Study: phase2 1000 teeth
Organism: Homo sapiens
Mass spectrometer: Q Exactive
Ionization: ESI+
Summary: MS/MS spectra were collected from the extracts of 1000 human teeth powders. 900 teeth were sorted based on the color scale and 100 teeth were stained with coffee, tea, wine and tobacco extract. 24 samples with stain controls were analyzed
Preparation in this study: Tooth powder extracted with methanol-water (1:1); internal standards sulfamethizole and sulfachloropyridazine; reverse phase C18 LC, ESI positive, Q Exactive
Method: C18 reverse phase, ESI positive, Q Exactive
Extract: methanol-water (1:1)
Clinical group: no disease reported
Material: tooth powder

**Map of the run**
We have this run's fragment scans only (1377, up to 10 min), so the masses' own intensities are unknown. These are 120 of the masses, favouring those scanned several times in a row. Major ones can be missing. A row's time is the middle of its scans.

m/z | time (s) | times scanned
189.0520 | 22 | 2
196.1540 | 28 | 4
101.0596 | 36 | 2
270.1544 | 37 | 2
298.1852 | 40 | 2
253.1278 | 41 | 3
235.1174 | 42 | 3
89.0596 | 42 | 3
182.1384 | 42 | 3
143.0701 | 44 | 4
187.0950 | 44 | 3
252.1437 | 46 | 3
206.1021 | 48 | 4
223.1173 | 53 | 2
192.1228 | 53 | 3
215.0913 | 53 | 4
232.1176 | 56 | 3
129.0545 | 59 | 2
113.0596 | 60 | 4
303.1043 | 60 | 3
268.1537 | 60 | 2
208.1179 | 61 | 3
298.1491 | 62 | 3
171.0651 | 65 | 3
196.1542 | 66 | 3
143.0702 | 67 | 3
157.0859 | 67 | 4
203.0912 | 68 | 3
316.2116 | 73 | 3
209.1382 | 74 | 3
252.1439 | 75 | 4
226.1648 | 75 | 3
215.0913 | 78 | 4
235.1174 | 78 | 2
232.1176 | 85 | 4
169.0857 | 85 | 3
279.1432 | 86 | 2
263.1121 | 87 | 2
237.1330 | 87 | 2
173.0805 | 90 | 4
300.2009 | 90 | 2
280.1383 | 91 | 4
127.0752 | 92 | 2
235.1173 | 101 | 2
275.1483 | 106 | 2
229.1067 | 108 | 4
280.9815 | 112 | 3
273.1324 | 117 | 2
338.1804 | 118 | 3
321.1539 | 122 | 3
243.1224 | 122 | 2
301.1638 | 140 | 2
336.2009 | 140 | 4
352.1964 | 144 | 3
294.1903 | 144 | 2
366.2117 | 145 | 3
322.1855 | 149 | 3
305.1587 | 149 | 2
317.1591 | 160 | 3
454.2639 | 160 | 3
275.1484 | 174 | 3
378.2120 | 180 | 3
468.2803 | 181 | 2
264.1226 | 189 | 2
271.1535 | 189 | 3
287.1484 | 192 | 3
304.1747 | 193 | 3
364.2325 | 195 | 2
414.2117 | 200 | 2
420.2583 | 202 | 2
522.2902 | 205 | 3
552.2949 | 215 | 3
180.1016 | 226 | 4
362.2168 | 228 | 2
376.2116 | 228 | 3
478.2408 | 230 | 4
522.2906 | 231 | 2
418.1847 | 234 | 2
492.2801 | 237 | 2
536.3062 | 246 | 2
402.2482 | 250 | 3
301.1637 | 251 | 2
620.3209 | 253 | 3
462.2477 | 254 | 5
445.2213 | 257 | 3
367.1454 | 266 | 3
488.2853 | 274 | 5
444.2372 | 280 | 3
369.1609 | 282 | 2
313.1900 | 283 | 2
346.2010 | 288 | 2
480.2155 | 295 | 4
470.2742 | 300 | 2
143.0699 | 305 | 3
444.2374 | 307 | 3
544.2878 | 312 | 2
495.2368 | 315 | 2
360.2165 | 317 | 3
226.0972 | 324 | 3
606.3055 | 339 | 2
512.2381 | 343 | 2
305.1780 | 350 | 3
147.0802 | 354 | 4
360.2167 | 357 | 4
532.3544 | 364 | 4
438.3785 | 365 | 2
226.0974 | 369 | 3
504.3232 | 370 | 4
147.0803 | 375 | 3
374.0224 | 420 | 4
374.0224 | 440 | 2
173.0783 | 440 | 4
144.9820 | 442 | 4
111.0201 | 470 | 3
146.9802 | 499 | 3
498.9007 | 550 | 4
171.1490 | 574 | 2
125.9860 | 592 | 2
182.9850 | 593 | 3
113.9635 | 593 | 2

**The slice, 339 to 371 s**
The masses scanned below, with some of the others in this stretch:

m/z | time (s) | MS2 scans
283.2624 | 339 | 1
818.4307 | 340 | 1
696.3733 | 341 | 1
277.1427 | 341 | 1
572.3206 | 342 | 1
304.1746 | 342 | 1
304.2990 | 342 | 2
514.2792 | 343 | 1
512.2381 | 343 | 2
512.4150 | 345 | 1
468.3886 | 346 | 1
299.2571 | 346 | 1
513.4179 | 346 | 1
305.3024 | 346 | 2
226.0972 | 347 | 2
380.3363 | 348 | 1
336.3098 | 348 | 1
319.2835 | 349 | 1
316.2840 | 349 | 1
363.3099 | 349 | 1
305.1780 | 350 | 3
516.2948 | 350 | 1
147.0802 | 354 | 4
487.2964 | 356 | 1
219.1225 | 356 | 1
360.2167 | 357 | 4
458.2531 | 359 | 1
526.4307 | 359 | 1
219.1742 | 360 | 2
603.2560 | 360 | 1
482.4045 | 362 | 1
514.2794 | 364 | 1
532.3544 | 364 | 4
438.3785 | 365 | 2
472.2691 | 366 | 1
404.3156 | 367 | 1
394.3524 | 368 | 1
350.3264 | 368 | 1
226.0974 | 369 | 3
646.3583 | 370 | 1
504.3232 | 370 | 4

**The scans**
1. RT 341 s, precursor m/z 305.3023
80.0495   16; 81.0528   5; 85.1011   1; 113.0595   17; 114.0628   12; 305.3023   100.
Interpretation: By mass alone: 80.0495 C5H6N+. No formula scored well. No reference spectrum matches.

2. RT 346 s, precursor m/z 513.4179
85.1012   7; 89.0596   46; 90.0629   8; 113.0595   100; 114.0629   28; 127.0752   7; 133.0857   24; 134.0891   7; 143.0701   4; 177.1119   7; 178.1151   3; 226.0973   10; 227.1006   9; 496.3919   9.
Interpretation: Likely formula C26H54O8 ([M+NH4]+, ion C26H58NO8+). What was isolated is the M+1 isotope of that ion. (p = 0.74)

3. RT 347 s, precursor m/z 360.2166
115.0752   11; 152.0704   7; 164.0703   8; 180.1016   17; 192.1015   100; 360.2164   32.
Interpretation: Ion formula C21H30NO4+; adduct and structure open. (p = 1.00).
Annotated peaks: 360.2164 C21H30NO4+ (precursor); 192.1015 C11H14NO2+ loss of C10H16O2; 180.1016 C10H14NO2+ loss of C11H16O2; 164.0703 C9H10NO2+ loss of C12H20O2; 152.0704 C8H10NO2+; 115.0752 C6H11O2+

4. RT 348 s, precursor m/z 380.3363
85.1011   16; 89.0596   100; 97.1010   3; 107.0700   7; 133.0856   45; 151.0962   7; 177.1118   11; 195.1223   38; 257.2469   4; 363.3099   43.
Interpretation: [M+NH4]+ of C20H42O5; probably 3,6,9,12-Tetraoxatetracosan-1-ol, CCCCCCCCCCCCOCCOCCOCCOCCO or a near isomer. (p = 0.83). Likely class: Organooxygen compounds.
Annotated peaks: 363.3099 C20H43O5+ loss of NH3; 195.1223 C8H19O5+ loss of C12H27N; 151.0962 C6H15O4+; 107.0700 C4H11O3+; 85.1011 C6H13+

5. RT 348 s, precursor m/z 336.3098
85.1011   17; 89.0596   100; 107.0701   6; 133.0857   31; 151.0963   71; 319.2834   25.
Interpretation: [M+NH4]+ of C18H38O4; probably Triethylene Glycol Monododecyl Ether, CCCCCCCCCCCCOCCOCCOCCO or a near isomer. (p = 0.72). Likely class: Organooxygen compounds.
Annotated peaks: 319.2834 C18H39O4+ loss of NH3; 151.0963 C6H15O4+ loss of C12H27N; 107.0701 C4H11O3+; 85.1011 C6H13+

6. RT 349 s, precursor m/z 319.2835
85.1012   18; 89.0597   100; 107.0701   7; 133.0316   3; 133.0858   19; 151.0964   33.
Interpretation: Appears at about the same time as scan 5, and the two masses fit one molecule, C18H38O4, as [M+NH4]+ there and [M+H]+ here. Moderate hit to Triethylene Glycol Monododecyl Ether, C(CCCCCC)CCCCCOCCOCCOCCO; C18H38O4 as [M+H]+. The formula is firmer than the structure. The spectrum does not place double bonds or branches.
Annotated peaks: 151.0964 C6H15O4+ loss of C12H24; 107.0701 C4H11O3+; 85.1012 C6H13+

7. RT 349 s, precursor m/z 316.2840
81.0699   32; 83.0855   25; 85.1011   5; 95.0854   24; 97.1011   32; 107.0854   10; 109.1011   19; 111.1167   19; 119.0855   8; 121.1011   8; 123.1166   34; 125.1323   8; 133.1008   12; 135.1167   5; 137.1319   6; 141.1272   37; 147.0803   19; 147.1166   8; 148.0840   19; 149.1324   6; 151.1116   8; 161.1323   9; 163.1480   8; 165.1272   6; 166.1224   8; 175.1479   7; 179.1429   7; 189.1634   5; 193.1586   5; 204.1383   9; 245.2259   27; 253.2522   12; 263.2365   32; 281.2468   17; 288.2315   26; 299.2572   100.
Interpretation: Ion formula C18H38NO3+; adduct and structure open. (p = 1.00).
Annotated peaks: 299.2572 C18H35O3+ loss of NH3; 281.2468 C18H33O2+ loss of H2O + NH3; 263.2365 C18H31O+ loss of 2 H2O + NH3; 253.2522 C17H33O+ loss of CH5NO2; 245.2259 C18H29+; 166.1224 C10H16NO+; 165.1272 C11H17O+; 163.1480 C12H19+; 161.1323 C12H17+; 151.1116 C10H15O+; 149.1324 C11H17+; 147.1166 C11H15+; 141.1272 C9H17O+ loss of C9H21NO2; 137.1319 C10H17+; 135.1167 C10H15+; 133.1008 C10H13+; 125.1323 C9H17+ loss of C9H21NO3; 123.1166 C9H15+; 121.1011 C9H13+; 119.0855 C9H11+; 111.1167 C8H15+; 109.1011 C8H13+; 107.0854 C8H11+; 97.1011 C7H13+; 95.0854 C7H11+; 85.1011 C6H13+; 83.0855 C6H11+; 81.0699 C6H9+

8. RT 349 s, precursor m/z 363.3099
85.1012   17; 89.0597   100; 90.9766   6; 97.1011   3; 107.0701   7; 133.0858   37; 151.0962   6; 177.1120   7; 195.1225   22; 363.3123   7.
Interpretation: Comes out with scan 4, and the two masses fit one molecule, C20H42O5, as [M+NH4]+ there and [M+H]+ here. So this ion is probably C20H43O5+.
Annotated peaks: 363.3123 C20H43O5+ (precursor); 195.1225 C8H19O5+ loss of C12H24; 151.0962 C6H15O4+; 107.0701 C4H11O3+; 85.1012 C6H13+

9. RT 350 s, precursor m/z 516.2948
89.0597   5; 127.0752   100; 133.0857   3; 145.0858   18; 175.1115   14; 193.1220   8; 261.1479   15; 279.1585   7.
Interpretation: Likely formula C29H38O7 ([M+NH4]+, ion C29H42NO7+). (p = 0.97). Likely class: Benzene and substituted derivatives.
Annotated peaks: 279.1585 C16H23O4+; 261.1479 C16H21O3+; 193.1220 C12H17O2+; 175.1115 C12H15O+; 145.0858 C7H13O3+; 127.0752 C7H11O2+
Ranked candidates for C29H38O7 [M+NH4]+: C=C(C)C(=O)OC(C)COc1ccc(C(C)(C)c2ccc(OCC(C)OC(=O)C(C)(C)O)cc2)cc1 (in silico), p=0.10; C=C(C)C(=O)OCCCOc1ccc(C(C)(C)c2ccc(OCCCOC(=O)C(C)(C)O)cc2)cc1 (in silico), p=0.03; not listed, p=0.87

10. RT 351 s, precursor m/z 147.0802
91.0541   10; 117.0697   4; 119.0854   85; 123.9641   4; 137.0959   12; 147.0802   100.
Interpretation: Ion formula C10H11O+; adduct and structure open. (p = 1.00). Likely class: Benzene and substituted derivatives.
Annotated peaks: 147.0802 C10H11O+ (precursor); 119.0854 C9H11+ loss of CO; 117.0697 C9H9+ loss of CH2O; 91.0541 C7H7+ loss of C3H4O

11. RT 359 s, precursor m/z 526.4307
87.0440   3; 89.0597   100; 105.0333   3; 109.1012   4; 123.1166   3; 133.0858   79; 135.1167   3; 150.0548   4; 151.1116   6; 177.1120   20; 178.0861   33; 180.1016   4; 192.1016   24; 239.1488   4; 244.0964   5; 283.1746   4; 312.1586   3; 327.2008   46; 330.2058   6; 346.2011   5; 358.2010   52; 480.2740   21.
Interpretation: Ion formula C27H60NO8+; adduct and structure open. (p = 0.99).
Annotated peaks: 327.2008 C14H31O8+ loss of C13H29N; 283.1746 C12H27O7+; 192.1016 C11H14NO2+; 178.0861 C10H12NO2+; 151.1116 C10H15O+; 150.0548 C8H8NO2+

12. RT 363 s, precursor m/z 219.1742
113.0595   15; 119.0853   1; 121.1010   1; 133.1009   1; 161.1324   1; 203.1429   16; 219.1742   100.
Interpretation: Ion formula C15H23O+; adduct and structure open. (p = 0.98).
Annotated peaks: 219.1742 C15H23O+ (precursor); 203.1429 C14H19O+ loss of CH4; 133.1009 C10H13+ loss of C5H10O; 121.1010 C9H13+ loss of C6H10O

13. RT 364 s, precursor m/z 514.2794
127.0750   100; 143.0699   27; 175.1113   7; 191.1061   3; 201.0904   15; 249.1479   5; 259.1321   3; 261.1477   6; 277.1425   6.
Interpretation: Ion formula C29H40NO7+; adduct and structure open. (p = 1.00). Likely class: Benzene and substituted derivatives.
Annotated peaks: 277.1425 C16H21O4+; 261.1477 C16H21O3+; 249.1479 C15H21O3+; 201.0904 C13H13O2+; 175.1113 C12H15O+; 143.0699 C7H11O3+; 127.0750 C7H11O2+

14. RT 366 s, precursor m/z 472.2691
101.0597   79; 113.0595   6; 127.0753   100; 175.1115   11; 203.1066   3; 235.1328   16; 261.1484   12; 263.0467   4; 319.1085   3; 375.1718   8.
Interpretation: Ion formula probably C27H38NO6+. (p = 0.73).
Annotated peaks: 261.1484 C16H21O3+; 235.1328 C14H19O3+; 175.1115 C12H15O+; 127.0753 C7H11O2+; 113.0595 C6H9O2+; 101.0597 C5H9O2+

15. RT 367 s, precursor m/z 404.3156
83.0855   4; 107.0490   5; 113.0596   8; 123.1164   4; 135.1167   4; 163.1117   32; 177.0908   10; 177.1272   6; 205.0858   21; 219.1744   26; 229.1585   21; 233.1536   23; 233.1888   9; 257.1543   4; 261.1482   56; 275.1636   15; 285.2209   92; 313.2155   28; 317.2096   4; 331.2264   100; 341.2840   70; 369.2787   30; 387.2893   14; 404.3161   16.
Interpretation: Likely formula C25H38O3 ([M+NH4]+, ion C25H42NO3+). (p = 0.92).
Annotated peaks: 404.3161 C25H42NO3+ (precursor); 387.2893 C25H39O3+ loss of NH3; 369.2787 C25H37O2+ loss of H2O + NH3; 341.2840 C24H37O+ loss of CH5NO2; 331.2264 C21H31O3+ loss of C4H11N; 285.2209 C20H29O+ loss of C5H13NO2; 275.1636 C17H23O3+ loss of C8H19N; 261.1482 C16H21O3+ loss of C9H21N; 233.1888 C16H25O+ loss of C9H17NO2; 233.1536 C15H21O2+ loss of C10H21NO; 229.1585 C16H21O+ loss of C9H21NO2; 219.1744 C15H23O+ loss of C10H19NO2; 205.0858 C12H13O3+ loss of C13H29N; 177.1272 C12H17O+; 177.0908 C11H13O2+; 163.1117 C11H15O+; 135.1167 C10H15+; 123.1164 C9H15+; 113.0596 C6H9O2+; 107.0490 C7H7O+

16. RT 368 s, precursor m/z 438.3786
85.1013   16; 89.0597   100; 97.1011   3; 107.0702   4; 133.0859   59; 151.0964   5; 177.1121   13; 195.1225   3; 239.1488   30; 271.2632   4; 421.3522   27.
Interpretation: Likely formula C23H48O6 ([M+NH4]+, ion C23H52NO6+). (p = 0.99). Likely class: Organooxygen compounds.
Annotated peaks: 421.3522 C23H49O6+ loss of NH3; 239.1488 C10H23O6+ loss of C13H29N; 151.0964 C6H15O4+; 85.1013 C6H13+

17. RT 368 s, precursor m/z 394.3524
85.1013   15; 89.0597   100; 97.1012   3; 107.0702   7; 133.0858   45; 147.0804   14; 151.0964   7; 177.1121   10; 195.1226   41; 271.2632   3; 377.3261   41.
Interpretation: Likely formula C21H44O5 ([M+NH4]+, ion C21H48NO5+). (p = 0.98). Likely class: Organooxygen compounds.
Annotated peaks: 377.3261 C21H45O5+ loss of NH3; 195.1226 C8H19O5+ loss of C13H29N; 151.0964 C6H15O4+; 107.0702 C4H11O3+; 85.1013 C6H13+
Ranked candidates for C21H44O5 [M+NH4]+: 2-[2-[2-(2-tridecoxyethoxy)ethoxy]ethoxy]ethanol, CCCCCCCCCCCCCOCCOCCOCCOCCO, p=0.39; 2-[2-[2-[2-(11-methyldodecoxy)ethoxy]ethoxy]ethoxy]ethanol, CC(C)CCCCCCCCCCOCCOCCOCCOCCO, p=0.11; CCCCCCCCCC(C)CCOCCOCCOCCOCCO (in silico), p=0.03; not listed, p=0.47

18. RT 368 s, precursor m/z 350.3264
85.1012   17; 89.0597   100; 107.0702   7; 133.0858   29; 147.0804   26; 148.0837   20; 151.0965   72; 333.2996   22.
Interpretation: Likely formula C19H40O4 ([M+NH4]+, ion C19H44NO4+). (p = 0.90). Likely class: Organooxygen compounds.
Annotated peaks: 333.2996 C19H41O4+ loss of NH3; 151.0965 C6H15O4+ loss of C13H29N; 107.0702 C4H11O3+; 85.1012 C6H13+
Ranked candidates for C19H40O4 [M+NH4]+: 2-[2-(2-tridecoxyethoxy)ethoxy]ethanol, CCCCCCCCCCCCCOCCOCCOCCO, p=0.50; 2-[2-(2-tridecan-2-yloxyethoxy)ethoxy]ethanol, CCCCCCCCCCCC(C)OCCOCCOCCO, p=0.09; not listed, p=0.41

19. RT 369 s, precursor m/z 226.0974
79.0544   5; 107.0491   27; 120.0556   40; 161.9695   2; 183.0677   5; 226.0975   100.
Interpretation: C13H11N3O, seen as [M+H]+. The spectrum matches Drometrizole, Cc1ccc(O)c(-n2nc3ccccc3n2)c1 (MSI level 2).
Annotated peaks: 226.0975 C13H12N3O+ (precursor); 183.0677 C12H9NO+•; 120.0556 C6H6N3+ from *n1nc2ccccc2n1; 107.0491 C7H7O+ from *c1cc(C)ccc1O; 79.0544 C6H7+ loss of C7H5N3O

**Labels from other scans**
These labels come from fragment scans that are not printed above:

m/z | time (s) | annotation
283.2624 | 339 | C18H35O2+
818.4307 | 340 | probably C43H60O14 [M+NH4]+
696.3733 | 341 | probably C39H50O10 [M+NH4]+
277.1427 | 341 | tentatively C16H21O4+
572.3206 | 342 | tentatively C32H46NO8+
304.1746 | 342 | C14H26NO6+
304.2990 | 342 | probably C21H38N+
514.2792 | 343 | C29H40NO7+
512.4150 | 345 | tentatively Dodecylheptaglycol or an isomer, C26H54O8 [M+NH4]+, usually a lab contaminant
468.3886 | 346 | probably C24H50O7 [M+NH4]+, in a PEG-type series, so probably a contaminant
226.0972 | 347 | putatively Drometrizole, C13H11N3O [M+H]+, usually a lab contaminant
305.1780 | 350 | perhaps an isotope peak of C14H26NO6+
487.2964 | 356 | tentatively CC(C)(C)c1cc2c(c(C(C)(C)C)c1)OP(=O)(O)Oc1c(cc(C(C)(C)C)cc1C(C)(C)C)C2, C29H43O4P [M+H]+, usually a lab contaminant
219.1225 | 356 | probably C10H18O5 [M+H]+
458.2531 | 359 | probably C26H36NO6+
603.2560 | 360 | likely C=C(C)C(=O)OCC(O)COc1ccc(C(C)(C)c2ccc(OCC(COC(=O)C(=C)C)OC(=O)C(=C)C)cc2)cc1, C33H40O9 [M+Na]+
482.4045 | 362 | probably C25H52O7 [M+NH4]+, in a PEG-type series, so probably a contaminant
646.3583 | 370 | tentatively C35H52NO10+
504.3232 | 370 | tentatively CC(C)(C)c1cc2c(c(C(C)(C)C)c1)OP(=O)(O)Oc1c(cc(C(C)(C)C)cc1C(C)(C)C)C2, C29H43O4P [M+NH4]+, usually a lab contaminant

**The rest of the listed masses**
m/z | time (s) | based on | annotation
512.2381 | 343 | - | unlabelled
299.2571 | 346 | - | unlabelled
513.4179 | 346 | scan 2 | perhaps an isotope peak of C26H58NO8+
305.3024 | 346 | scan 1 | unlabelled
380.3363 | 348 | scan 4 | likely 3,6,9,12-Tetraoxatetracosan-1-ol or an isomer, C20H42O5 [M+NH4]+, usually a lab contaminant
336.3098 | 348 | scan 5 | likely Triethylene Glycol Monododecyl Ether or an isomer, C18H38O4 [M+NH4]+, usually a lab contaminant
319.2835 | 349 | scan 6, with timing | probably [M+H]+ of the molecule that gives 336.3098 (likely Triethylene Glycol Monododecyl Ether or an isomer), usually a lab contaminant
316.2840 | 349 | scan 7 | C18H38NO3+
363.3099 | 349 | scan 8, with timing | probably [M+H]+ of the molecule that gives 380.3363 (likely 3,6,9,12-Tetraoxatetracosan-1-ol or an isomer), usually a lab contaminant
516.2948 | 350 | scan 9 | probably C29H38O7 [M+NH4]+
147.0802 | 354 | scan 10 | C10H11O+
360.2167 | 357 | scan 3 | C21H30NO4+
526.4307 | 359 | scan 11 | C27H60NO8+, in a PEG-type series, so probably a contaminant
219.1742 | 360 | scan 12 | C15H23O+
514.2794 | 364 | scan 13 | C29H40NO7+
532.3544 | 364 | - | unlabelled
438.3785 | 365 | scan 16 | probably C23H48O6 [M+NH4]+, in a PEG-type series, so probably a contaminant
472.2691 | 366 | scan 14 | tentatively C27H38NO6+
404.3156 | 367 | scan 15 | probably C25H38O3 [M+NH4]+
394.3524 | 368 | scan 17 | probably C21H44O5 [M+NH4]+, in a PEG-type series, so probably a contaminant
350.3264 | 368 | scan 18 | probably C19H40O4 [M+NH4]+, in a PEG-type series, so probably a contaminant
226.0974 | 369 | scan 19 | putatively Drometrizole, C13H11N3O [M+H]+, usually a lab contaminant

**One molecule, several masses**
- At 348 s, 2 masses probably come from one molecule, likely 3,6,9,12-Tetraoxatetracosan-1-ol or an isomer (C20H42O5), usually a lab contaminant: 380.3363 [M+NH4]+ and 363.3099 [M+H]+.
- At 348 s, 2 masses probably come from one molecule, likely Triethylene Glycol Monododecyl Ether or an isomer (C18H38O4), usually a lab contaminant: 336.3098 [M+NH4]+ and 319.2835 [M+H]+.